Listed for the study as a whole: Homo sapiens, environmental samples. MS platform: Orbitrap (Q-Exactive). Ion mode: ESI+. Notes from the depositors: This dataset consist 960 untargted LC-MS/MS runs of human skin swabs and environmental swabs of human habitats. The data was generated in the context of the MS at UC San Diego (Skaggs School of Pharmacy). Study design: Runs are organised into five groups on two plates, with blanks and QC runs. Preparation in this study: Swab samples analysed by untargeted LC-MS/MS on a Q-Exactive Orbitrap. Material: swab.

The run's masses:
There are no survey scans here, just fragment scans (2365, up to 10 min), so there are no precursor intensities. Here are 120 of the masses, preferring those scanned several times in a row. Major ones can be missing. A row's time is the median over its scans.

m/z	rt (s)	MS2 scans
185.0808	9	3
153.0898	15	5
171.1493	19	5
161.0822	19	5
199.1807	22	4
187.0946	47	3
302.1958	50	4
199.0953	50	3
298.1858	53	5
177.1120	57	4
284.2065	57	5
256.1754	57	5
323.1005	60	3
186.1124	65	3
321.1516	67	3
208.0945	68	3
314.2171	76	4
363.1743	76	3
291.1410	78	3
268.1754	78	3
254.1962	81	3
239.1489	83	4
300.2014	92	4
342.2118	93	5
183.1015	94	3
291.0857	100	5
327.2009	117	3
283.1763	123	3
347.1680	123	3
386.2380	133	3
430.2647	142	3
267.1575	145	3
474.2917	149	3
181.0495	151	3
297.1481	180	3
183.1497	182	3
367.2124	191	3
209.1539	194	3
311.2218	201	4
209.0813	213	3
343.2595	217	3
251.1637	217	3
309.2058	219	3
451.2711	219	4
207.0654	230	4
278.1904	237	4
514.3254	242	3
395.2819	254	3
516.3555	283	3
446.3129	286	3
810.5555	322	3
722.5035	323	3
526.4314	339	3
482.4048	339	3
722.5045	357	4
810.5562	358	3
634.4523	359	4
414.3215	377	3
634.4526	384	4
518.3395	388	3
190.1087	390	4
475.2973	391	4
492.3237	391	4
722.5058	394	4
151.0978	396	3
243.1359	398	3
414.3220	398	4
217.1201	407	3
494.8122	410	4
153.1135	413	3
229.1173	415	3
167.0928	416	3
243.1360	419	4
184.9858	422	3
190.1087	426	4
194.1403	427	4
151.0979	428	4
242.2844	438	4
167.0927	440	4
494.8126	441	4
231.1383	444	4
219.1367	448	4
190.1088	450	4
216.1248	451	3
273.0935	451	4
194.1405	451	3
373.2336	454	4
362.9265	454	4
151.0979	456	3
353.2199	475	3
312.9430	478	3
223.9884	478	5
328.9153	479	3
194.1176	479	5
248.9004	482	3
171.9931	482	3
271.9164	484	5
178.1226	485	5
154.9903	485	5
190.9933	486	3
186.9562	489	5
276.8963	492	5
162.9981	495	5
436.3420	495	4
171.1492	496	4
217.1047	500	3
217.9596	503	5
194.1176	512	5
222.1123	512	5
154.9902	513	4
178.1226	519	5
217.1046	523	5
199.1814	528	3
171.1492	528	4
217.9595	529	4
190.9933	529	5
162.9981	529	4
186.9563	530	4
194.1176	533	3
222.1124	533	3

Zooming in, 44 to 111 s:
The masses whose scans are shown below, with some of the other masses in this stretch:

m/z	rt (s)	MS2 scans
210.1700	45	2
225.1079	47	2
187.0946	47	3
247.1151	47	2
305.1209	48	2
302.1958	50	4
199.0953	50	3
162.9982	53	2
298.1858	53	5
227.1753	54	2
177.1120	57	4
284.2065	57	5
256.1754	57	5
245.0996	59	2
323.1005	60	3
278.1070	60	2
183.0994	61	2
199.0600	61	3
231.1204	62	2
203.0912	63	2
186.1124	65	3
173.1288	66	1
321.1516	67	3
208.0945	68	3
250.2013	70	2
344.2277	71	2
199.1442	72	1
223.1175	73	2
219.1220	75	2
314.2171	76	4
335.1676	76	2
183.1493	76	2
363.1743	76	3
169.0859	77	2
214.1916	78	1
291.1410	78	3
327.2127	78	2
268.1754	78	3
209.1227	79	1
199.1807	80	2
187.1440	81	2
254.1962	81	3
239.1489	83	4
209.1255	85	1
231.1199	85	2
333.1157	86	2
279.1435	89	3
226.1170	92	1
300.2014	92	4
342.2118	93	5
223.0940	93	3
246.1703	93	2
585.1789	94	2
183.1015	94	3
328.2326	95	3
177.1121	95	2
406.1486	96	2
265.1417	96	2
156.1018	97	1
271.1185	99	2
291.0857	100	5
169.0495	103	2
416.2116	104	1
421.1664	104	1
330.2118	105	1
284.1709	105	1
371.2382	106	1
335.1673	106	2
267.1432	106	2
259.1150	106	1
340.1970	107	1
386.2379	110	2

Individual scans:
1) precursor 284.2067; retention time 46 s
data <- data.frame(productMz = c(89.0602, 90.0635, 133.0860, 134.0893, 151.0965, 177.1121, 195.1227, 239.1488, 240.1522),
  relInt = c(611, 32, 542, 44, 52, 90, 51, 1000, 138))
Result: Tentatively 3,6,9,12,15-Pentaoxaheptadecan-1-ol, CCOCCOCCOCCOCCOCCO (C12H26O6, [M+NH4]+).
Fragment ions: 239.1488 C10H23O6+ | 195.1227 C8H19O5+ | 151.0965 C6H15O4+ | 89.0602 C4H9O2+
Ranked candidates for C12H26O6 [M+NH4]+: 3,6,9,12,15-Pentaoxaheptadecan-1-ol, CCOCCOCCOCCOCCOCCO, p=55% | none of these, p=45%

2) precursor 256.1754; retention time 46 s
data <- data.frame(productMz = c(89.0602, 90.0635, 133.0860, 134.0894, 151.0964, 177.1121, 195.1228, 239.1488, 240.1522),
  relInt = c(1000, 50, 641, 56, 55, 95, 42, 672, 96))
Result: pentaethylene glycol, OCCOCCOCCOCCOCCO; C10H22O6, [M+NH4]+. No standard was run. Likely class: Organooxygen compounds.
Fragment ions: 239.1488 C10H23O6+ | 195.1228 C8H19O5+ (piece *OCCOCCOCCOCCO) | 177.1121 C8H17O4+ (piece *CCOCCOCCOCCO) | 151.0964 C6H15O4+ (piece *OCCOCCOCCO) | 89.0602 C4H9O2+ (piece *CCOCCO)
Ranked candidates for C10H22O6 [M+NH4]+: pentaethylene glycol, OCCOCCOCCOCCOCCO, p=91% | none of these, p=9%

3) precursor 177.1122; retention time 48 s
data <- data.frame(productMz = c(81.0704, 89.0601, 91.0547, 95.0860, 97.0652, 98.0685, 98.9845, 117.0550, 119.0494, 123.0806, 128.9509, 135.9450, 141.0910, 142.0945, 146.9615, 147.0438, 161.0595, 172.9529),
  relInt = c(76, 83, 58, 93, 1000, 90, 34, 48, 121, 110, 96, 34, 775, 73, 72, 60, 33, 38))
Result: Likely formula C8H16O4 ([M+H]+, ion C8H17O4+).
Fragment ions: 141.0910 C8H13O2+ | 123.0806 C8H11O+ | 117.0550 C5H9O3+ | 97.0652 C6H9O+ | 95.0860 C7H11+ | 91.0547 C7H7+ | 89.0601 C4H9O2+ | 81.0704 C6H9+
Ranked candidates for C8H16O4 [M+H]+: CC(O)C1(O)CCC(O)OC1C (in silico), p=18% | 2,3-Dihydropyrenophorolic acid, CC(O)CCC(O)CCC(=O)O, p=4% | none of these, p=78%

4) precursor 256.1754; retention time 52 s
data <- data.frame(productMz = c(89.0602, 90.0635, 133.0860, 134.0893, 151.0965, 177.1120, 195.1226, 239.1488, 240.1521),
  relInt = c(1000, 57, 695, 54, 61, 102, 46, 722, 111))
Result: pentaethylene glycol, OCCOCCOCCOCCOCCO; C10H22O6, [M+NH4]+. No standard was run.
Fragment ions: 239.1488 C10H23O6+ | 195.1226 C8H19O5+ (piece *OCCOCCOCCOCCO) | 177.1120 C8H17O4+ (piece *CCOCCOCCOCCO) | 151.0965 C6H15O4+ (piece *OCCOCCOCCO) | 89.0602 C4H9O2+ (piece *CCOCCO)
Ranked candidates for C10H22O6 [M+NH4]+: pentaethylene glycol, OCCOCCOCCOCCOCCO, p=91% | none of these, p=9%

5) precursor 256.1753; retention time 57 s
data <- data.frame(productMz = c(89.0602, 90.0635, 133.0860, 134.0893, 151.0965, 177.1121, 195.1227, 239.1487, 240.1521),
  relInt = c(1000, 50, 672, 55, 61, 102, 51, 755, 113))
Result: pentaethylene glycol, OCCOCCOCCOCCOCCO; C10H22O6, [M+NH4]+. No standard was run. Likely class: Organooxygen compounds.
Fragment ions: 239.1487 C10H23O6+ | 195.1227 C8H19O5+ (piece *OCCOCCOCCOCCO) | 177.1121 C8H17O4+ (piece *CCOCCOCCOCCO) | 151.0965 C6H15O4+ (piece *OCCOCCOCCO) | 89.0602 C4H9O2+ (piece *CCOCCO)
Ranked candidates for C10H22O6 [M+NH4]+: pentaethylene glycol, OCCOCCOCCOCCOCCO, p=91% | none of these, p=9%

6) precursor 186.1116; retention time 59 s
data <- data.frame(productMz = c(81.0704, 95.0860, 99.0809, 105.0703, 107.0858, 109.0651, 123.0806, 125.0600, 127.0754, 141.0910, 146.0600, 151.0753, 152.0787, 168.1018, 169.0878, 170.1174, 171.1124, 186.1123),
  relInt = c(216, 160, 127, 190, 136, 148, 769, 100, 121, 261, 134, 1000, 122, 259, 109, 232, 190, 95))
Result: Tentative composition C9H16NO3+. A better scan would help confirm this.
Fragment ions: 186.1123 precursor | 168.1018 C9H14NO2+ | 151.0753 C9H11O2+ | 141.0910 C8H13O2+ | 127.0754 C7H11O2+ | 125.0600 C7H9O2+ | 123.0806 C8H11O+ | 109.0651 C7H9O+ | 107.0858 C8H11+ | 105.0703 C8H9+ | 99.0809 C6H11O+ | 95.0860 C7H11+ | 81.0704 C6H9+

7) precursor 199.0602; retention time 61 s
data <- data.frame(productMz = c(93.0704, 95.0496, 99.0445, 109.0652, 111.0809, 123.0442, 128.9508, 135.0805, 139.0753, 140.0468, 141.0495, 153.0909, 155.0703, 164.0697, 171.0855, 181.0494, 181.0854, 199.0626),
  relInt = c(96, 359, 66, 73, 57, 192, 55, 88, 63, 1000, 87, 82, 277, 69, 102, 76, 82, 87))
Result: Ion formula C9H11O5+; adduct and structure open.
Fragment ions: 199.0626 precursor | 181.0494 C9H9O4+ | 155.0703 C8H11O3+ | 140.0468 C7H8O3+• | 123.0442 C7H7O2+ | 111.0809 C7H11O+ | 109.0652 C7H9O+ | 99.0445 C5H7O2+ | 95.0496 C6H7O+ | 93.0704 C7H9+

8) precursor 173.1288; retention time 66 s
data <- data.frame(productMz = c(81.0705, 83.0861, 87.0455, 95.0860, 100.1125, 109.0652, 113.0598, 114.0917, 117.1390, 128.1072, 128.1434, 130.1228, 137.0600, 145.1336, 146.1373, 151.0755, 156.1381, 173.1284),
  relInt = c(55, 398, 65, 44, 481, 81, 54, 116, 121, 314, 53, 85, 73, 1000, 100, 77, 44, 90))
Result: Likely formula C8H16N2O2 ([M+H]+, ion C8H17N2O2+).
Fragment ions: 173.1284 precursor | 145.1336 C7H17N2O+ | 130.1228 C7H16NO+ | 128.1072 C7H14NO+ | 117.1390 C6H17N2+ | 114.0917 C6H12NO+ | 113.0598 C6H9O2+ | 109.0652 C7H9O+ | 100.1125 C6H14N+ | 95.0860 C7H11+ | 83.0861 C6H11+ | 81.0705 C6H9+
Ranked candidates for C8H16N2O2 [M+H]+: N-(6-formamidohexyl)formamide, O=CNCCCCCCNC=O, p=20% | none of these, p=80%

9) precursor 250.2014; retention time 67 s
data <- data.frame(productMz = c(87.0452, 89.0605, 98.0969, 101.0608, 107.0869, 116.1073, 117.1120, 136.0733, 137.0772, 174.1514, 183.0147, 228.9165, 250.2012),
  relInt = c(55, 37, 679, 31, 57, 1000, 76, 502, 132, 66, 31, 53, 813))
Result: Likely formula C12H27NO4 ([M+H]+, ion C12H28NO4+). Likely class: Organooxygen compounds.
Fragment ions: 250.2012 precursor | 116.1073 C6H14NO+ | 98.0969 C6H12N+

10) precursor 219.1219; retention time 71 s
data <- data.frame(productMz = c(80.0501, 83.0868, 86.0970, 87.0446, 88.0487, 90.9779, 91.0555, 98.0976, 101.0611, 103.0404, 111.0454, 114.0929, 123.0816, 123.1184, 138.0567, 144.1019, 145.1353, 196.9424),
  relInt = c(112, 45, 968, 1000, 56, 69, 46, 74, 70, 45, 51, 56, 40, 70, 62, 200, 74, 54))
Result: Low-mass fragments fit 144.1019 C7H14NO2+, 87.0446 C4H7O2+, 86.0970 C5H12N+, 80.0501 C5H6N+. Commonly read as 86.0970 (leucine or isoleucine immonium), though other structures fit. No confident formula. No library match.

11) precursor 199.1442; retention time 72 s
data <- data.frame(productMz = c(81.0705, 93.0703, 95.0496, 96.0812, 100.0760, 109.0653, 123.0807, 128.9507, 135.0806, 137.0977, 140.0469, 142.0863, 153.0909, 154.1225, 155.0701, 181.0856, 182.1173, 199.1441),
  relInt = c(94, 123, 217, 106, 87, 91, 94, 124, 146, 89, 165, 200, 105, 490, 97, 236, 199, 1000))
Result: Tentative composition C10H19N2O2+. This spectrum alone may not be enough to confirm it.
Fragment ions: 199.1441 precursor | 182.1173 C10H16NO2+ | 154.1225 C9H16NO+ | 153.0909 C9H13O2+ | 142.0863 C7H12NO2+ | 135.0806 C9H11O+ | 123.0807 C8H11O+ | 109.0653 C7H9O+ | 100.0760 C5H10NO+ | 96.0812 C6H10N+ | 95.0496 C6H7O+ | 93.0703 C7H9+ | 81.0705 C6H9+

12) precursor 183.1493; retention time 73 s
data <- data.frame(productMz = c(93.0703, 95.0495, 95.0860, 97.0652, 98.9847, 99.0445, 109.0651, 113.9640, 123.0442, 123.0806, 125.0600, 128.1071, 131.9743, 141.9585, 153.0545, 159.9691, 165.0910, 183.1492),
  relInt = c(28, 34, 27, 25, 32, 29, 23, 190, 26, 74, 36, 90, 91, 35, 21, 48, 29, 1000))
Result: Low-mass fragments fit 128.1071 C7H14NO+, 123.0806 C8H11O+, 109.0651 C7H9O+, 97.0652 C6H9O+, 95.0860 C7H11+, 95.0495 C6H7O+, 93.0703 C7H9+. No confident formula. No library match.

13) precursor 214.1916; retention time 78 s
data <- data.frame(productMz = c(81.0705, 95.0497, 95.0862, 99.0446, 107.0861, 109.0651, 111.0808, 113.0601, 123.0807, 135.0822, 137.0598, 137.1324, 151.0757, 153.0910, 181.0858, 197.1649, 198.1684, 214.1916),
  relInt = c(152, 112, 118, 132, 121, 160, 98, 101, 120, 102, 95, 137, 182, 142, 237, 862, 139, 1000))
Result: Likely formula C11H23N3O ([M+H]+, ion C11H24N3O+).
Fragment ions: 214.1916 precursor | 197.1649 C11H21N2O+ | 137.1324 C10H17+ | 111.0808 C7H11O+ | 109.0651 C7H9O+ | 107.0861 C8H11+ | 95.0862 C7H11+ | 95.0497 C6H7O+ | 81.0705 C6H9+
Ranked candidates for C11H23N3O [M+H]+: (5-amino-1,3,3-trimethylcyclohexyl)methylurea, CC1(C)CC(N)CC(C)(CNC(N)=O)C1, p=23% | [3-(aminomethyl)-3,5,5-trimethylcyclohexyl]urea, CC1(C)CC(NC(N)=O)CC(C)(CN)C1, p=4% | none of these, p=73%

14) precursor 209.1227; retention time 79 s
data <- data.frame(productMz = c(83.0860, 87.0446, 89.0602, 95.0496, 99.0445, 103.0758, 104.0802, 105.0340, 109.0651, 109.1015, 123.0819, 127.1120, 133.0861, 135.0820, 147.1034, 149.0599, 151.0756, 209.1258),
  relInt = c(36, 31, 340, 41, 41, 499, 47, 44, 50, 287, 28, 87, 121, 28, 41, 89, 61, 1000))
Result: Low-mass fragments fit 103.0758 C5H11O2+, 89.0602 C4H9O2+. Commonly read as 89.0602 (polyethylene glycol unit), though other structures fit. No confident formula. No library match.

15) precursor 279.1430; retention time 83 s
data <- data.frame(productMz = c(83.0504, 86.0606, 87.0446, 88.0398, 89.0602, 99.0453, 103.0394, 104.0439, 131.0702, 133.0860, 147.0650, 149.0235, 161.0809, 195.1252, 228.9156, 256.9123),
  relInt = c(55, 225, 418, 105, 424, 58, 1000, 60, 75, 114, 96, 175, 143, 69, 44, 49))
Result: Tentative composition C12H23O7+.
Fragment ions: 161.0809 C7H13O4+ | 149.0235 C8H5O3+ | 147.0650 C6H11O4+ | 131.0702 C6H11O3+ | 103.0394 C4H7O3+ | 89.0602 C4H9O2+ | 87.0446 C4H7O2+
Ranked candidates for C12H22O7 [M+H]+: 1,4,7,10,13,16-hexaoxacyclooctadecan-2-one, O=C1COCCOCCOCCOCCOCCO1, p=43% | none of these, p=57%

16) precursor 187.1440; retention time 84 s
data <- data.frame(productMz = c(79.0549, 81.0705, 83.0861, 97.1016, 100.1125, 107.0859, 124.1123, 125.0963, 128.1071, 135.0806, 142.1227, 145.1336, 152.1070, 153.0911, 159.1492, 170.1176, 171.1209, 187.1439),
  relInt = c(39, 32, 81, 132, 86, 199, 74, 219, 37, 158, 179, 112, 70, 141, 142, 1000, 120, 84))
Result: Ion formula C9H19N2O2+; adduct and structure open.
Fragment ions: 187.1439 precursor | 170.1176 C9H16NO2+ | 159.1492 C8H19N2O+ | 152.1070 C9H14NO+ | 145.1336 C7H17N2O+ | 142.1227 C8H16NO+ | 125.0963 C8H13O+ | 124.1123 C8H14N+ | 107.0859 C8H11+ | 100.1125 C6H14N+ | 97.1016 C7H13+ | 83.0861 C6H11+

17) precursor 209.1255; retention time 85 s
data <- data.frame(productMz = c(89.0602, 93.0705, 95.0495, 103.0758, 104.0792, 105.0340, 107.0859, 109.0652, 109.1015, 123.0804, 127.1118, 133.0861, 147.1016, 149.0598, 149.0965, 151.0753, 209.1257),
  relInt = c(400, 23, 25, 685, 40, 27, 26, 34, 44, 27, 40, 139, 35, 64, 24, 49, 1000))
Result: Ion formula C9H18N2NaO2+; adduct and structure open. This ion alone may not settle the call.
Fragment ions: 209.1257 precursor | 127.1118 C8H15O+ | 123.0804 C8H11O+ | 109.1015 C8H13+ | 109.0652 C7H9O+ | 103.0758 C5H11O2+

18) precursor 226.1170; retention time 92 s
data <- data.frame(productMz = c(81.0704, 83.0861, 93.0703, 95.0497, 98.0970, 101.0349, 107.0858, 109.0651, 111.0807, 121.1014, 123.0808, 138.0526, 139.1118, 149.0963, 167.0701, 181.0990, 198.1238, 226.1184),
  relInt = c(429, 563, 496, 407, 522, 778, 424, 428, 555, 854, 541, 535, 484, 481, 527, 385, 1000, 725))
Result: Low-mass fragments fit 123.0808 C8H11O+, 111.0807 C7H11O+, 109.0651 C7H9O+, 101.0349 C3H5N2O2+, 98.0970 C6H12N+, 93.0703 C7H9+. No confident formula. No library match.

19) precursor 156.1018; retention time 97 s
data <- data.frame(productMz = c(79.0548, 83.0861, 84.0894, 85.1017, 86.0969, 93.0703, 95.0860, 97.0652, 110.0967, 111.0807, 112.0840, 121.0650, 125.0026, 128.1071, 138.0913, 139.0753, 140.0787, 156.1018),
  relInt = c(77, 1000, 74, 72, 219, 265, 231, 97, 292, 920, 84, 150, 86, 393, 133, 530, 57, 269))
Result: Ion formula C8H14NO2+; adduct and structure open.
Fragment ions: 156.1018 precursor | 139.0753 C8H11O2+ | 138.0913 C8H12NO+ | 128.1071 C7H14NO+ | 121.0650 C8H9O+ | 111.0807 C7H11O+ | 110.0967 C7H12N+ | 97.0652 C6H9O+ | 95.0860 C7H11+ | 93.0703 C7H9+ | 86.0969 C5H12N+ | 85.1017 C6H13+ | 83.0861 C6H11+ | 79.0548 C6H7+

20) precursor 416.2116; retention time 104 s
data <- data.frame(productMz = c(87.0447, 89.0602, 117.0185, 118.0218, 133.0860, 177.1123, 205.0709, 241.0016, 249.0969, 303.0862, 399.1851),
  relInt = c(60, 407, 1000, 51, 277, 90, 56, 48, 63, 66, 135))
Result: Likely formula C16H30O11 ([M+NH4]+, ion C16H34NO11+).
Fragment ions: 399.1851 C16H31O11+ | 205.0709 C8H13O6+ | 177.1123 C8H17O4+ | 117.0185 C4H5O4+ | 89.0602 C4H9O2+ | 87.0447 C4H7O2+
Ranked candidates for C16H30O11 [M+NH4]+: O=C(O)C(=O)OCCOCCOCCOCCOCCOCCOCCO (in silico), p=19% | none of these, p=81%

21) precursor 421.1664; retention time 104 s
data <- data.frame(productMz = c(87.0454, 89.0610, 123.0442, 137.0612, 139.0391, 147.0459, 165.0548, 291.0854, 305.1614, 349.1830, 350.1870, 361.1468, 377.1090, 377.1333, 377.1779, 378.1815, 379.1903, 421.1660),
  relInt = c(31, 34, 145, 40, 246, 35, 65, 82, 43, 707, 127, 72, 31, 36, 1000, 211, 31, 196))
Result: Comes out with scan 20, and the two masses fit one molecule, C16H30O11, as [M+NH4]+ there and [M+Na]+ here. The ion is then C16H30NaO11+.
Fragment ions: 421.1660 precursor | 377.1779 C15H30NaO9+ | 361.1468 C14H26NaO9+ | 349.1830 C14H30NaO8+ | 165.0548 C9H9O3+ | 139.0391 C7H7O3+ | 123.0442 C7H7O2+

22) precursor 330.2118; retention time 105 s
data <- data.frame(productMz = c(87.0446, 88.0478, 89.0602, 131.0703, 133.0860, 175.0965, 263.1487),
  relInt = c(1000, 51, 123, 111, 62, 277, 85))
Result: Tentative composition C13H32NO8+. This ion alone may not settle the call.
Fragment ions: 263.1487 C12H23O6+ | 175.0965 C8H15O4+ | 131.0703 C6H11O3+ | 89.0602 C4H9O2+ | 87.0446 C4H7O2+

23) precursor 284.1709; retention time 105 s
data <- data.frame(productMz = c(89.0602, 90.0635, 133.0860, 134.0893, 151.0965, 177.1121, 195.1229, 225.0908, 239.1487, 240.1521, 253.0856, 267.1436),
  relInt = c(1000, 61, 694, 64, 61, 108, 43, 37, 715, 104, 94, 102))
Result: Likely formula C11H22O7 ([M+NH4]+, ion C11H26NO7+).
Fragment ions: 267.1436 C11H23O7+ | 239.1487 C10H23O6+ | 195.1229 C8H19O5+ | 177.1121 C8H17O4+ | 151.0965 C6H15O4+ | 89.0602 C4H9O2+
Ranked candidates for C11H22O7 [M+NH4]+: O=COCCOCCOCCOCCOCCO (in silico), p=21% | none of these, p=79%

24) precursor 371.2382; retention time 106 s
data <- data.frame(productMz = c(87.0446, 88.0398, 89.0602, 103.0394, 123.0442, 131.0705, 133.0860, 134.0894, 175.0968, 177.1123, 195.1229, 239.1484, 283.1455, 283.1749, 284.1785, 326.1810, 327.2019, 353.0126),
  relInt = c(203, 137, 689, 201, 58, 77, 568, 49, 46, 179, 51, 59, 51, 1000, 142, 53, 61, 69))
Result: Likely formula C15H31NO8 ([M+NH4]+, ion C15H35N2O8+).
Fragment ions: 327.2019 C14H31O8+ | 326.1810 C13H28NO8+ | 283.1749 C12H27O7+ | 239.1484 C10H23O6+ | 195.1229 C8H19O5+ | 177.1123 C8H17O4+ | 175.0968 C8H15O4+ | 131.0705 C6H11O3+ | 123.0442 C7H7O2+ | 103.0394 C4H7O3+ | 89.0602 C4H9O2+ | 88.0398 C3H6NO2+ | 87.0446 C4H7O2+
Ranked candidates for C15H31NO8 [M+NH4]+: CC(N)C(=O)OCCOCCOCCOCCOCCOCCO (in silico), p=7% | CCNC(=O)OCCOCCOCCOCCOCCOCCO (in silico), p=6% | none of these, p=87%

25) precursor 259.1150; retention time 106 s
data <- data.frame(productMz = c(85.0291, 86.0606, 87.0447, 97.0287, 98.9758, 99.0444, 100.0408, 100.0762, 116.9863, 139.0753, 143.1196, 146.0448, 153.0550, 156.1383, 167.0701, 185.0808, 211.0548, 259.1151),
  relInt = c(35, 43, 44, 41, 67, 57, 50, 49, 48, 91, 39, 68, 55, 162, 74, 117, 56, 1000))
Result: Low-mass fragments fit 87.0447 C4H7O2+. No confident formula. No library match.

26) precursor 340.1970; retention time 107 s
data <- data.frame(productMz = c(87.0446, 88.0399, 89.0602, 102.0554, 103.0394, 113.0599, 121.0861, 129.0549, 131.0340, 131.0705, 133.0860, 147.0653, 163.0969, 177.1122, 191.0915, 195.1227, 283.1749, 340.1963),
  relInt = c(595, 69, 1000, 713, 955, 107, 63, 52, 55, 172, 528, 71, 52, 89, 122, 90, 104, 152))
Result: Likely formula C14H29NO8 ([M+H]+, ion C14H30NO8+).
Fragment ions: 340.1963 precursor | 283.1749 C12H27O7+ | 195.1227 C8H19O5+ | 191.0915 C8H15O5+ | 177.1122 C8H17O4+ | 163.0969 C7H15O4+ | 147.0653 C6H11O4+ | 131.0705 C6H11O3+ | 131.0340 C5H7O4+ | 129.0549 C6H9O3+ | 121.0861 C5H13O3+ | 113.0599 C6H9O2+ | 103.0394 C4H7O3+ | 102.0554 C4H8NO2+ | 89.0602 C4H9O2+ | 88.0399 C3H6NO2+ | 87.0446 C4H7O2+

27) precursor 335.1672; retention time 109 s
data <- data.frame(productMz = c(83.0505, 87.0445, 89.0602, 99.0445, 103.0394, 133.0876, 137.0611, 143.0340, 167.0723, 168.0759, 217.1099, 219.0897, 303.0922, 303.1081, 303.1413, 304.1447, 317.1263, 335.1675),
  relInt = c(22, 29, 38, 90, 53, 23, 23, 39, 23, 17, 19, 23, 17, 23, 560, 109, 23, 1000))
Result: Tentative composition C13H28NaO8+. This ion alone may not settle the call.
Fragment ions: 335.1675 precursor | 303.1413 C12H24NaO7+ | 143.0340 C6H7O4+ | 103.0394 C4H7O3+ | 99.0445 C5H7O2+ | 89.0602 C4H9O2+ | 87.0445 C4H7O2+

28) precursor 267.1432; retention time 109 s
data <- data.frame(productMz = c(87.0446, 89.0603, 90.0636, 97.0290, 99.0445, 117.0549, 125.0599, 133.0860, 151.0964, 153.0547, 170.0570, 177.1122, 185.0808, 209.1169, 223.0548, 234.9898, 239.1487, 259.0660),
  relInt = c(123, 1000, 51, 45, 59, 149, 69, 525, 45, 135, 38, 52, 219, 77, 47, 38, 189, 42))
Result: Likely formula C11H22O7 ([M+H]+, ion C11H23O7+).
Fragment ions: 239.1487 C10H23O6+ | 185.0808 C9H13O4+ | 177.1122 C8H17O4+ | 153.0547 C8H9O3+ | 151.0964 C6H15O4+ | 125.0599 C7H9O2+ | 117.0549 C5H9O3+ | 99.0445 C5H7O2+ | 97.0290 C5H5O2+ | 89.0603 C4H9O2+ | 87.0446 C4H7O2+
Ranked candidates for C11H22O7 [M+H]+: O=COCCOCCOCCOCCOCCO (in silico), p=20% | none of these, p=80%

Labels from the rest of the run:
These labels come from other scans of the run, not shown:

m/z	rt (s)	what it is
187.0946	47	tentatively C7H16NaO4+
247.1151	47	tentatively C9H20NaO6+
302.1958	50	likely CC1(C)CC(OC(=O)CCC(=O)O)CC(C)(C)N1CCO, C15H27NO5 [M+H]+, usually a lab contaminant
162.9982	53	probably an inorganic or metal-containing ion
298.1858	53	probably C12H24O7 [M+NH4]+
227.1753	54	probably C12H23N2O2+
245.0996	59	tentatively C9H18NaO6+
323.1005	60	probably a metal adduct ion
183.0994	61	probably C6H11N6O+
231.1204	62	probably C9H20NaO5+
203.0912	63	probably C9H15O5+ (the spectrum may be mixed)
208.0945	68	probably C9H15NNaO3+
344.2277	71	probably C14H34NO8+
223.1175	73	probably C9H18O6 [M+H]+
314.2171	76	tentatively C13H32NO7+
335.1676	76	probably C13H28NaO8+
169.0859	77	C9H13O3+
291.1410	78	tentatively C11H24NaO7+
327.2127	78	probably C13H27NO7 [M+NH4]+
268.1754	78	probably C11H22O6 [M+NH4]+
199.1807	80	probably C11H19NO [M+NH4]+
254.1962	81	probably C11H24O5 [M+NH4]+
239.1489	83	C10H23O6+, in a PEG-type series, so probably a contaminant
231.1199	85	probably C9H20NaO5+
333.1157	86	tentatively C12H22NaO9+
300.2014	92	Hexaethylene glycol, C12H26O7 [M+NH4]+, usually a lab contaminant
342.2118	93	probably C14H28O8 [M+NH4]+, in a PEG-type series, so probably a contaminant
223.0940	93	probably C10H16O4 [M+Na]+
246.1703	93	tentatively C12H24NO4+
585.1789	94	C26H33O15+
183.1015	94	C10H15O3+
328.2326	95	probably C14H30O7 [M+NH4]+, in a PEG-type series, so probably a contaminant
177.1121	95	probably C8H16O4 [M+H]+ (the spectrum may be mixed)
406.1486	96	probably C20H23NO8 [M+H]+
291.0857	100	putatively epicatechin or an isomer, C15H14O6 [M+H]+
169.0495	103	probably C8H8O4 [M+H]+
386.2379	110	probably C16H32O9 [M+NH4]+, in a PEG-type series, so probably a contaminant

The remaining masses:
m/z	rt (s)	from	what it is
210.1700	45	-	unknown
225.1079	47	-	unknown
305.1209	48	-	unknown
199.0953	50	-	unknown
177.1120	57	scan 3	probably C8H16O4 [M+H]+
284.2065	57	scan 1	tentatively 3,6,9,12,15-Pentaoxaheptadecan-1-ol, C12H26O6 [M+NH4]+, usually a lab contaminant
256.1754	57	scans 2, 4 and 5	pentaethylene glycol, C10H22O6 [M+NH4]+, usually a lab contaminant
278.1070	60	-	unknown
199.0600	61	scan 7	C9H11O5+
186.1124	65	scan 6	tentatively C9H16NO3+
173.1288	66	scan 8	probably C8H16N2O2 [M+H]+
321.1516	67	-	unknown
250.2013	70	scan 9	probably C12H27NO4 [M+H]+
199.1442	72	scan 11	tentatively C10H19N2O2+
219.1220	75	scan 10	unknown
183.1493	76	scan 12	unknown
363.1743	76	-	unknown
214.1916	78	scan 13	probably C11H23N3O [M+H]+
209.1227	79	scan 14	unknown
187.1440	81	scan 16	C9H19N2O2+
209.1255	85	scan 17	probably C9H18N2NaO2+
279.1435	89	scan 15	tentatively C12H23O7+
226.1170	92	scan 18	unknown
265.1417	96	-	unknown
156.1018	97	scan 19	C8H14NO2+
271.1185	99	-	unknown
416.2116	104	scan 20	probably C16H30O11 [M+NH4]+
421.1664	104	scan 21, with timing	probably [M+Na]+ of the molecule that gives 416.2116 (C16H30O11)
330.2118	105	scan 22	tentatively C13H32NO8+
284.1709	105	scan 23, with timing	probably [M+NH4]+ of the molecule that gives 267.1432 (C11H22O7), in a PEG-type series, so probably a contaminant
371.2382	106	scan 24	probably C15H31NO8 [M+NH4]+
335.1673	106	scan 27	tentatively C13H28NaO8+, in a PEG-type series, so probably a contaminant
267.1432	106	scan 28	probably C11H22O7 [M+H]+, in a PEG-type series, so probably a contaminant
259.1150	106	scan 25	unknown
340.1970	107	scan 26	probably C14H29NO8 [M+H]+

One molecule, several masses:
- At 104 s, 2 masses probably come from one molecule, C16H30O11: 416.2116 [M+NH4]+ and 421.1664 [M+Na]+.
- At 106 s, 2 masses probably come from one molecule, C11H22O7, in a PEG-type series, so probably a contaminant: 267.1432 [M+H]+ and 284.1709 [M+NH4]+.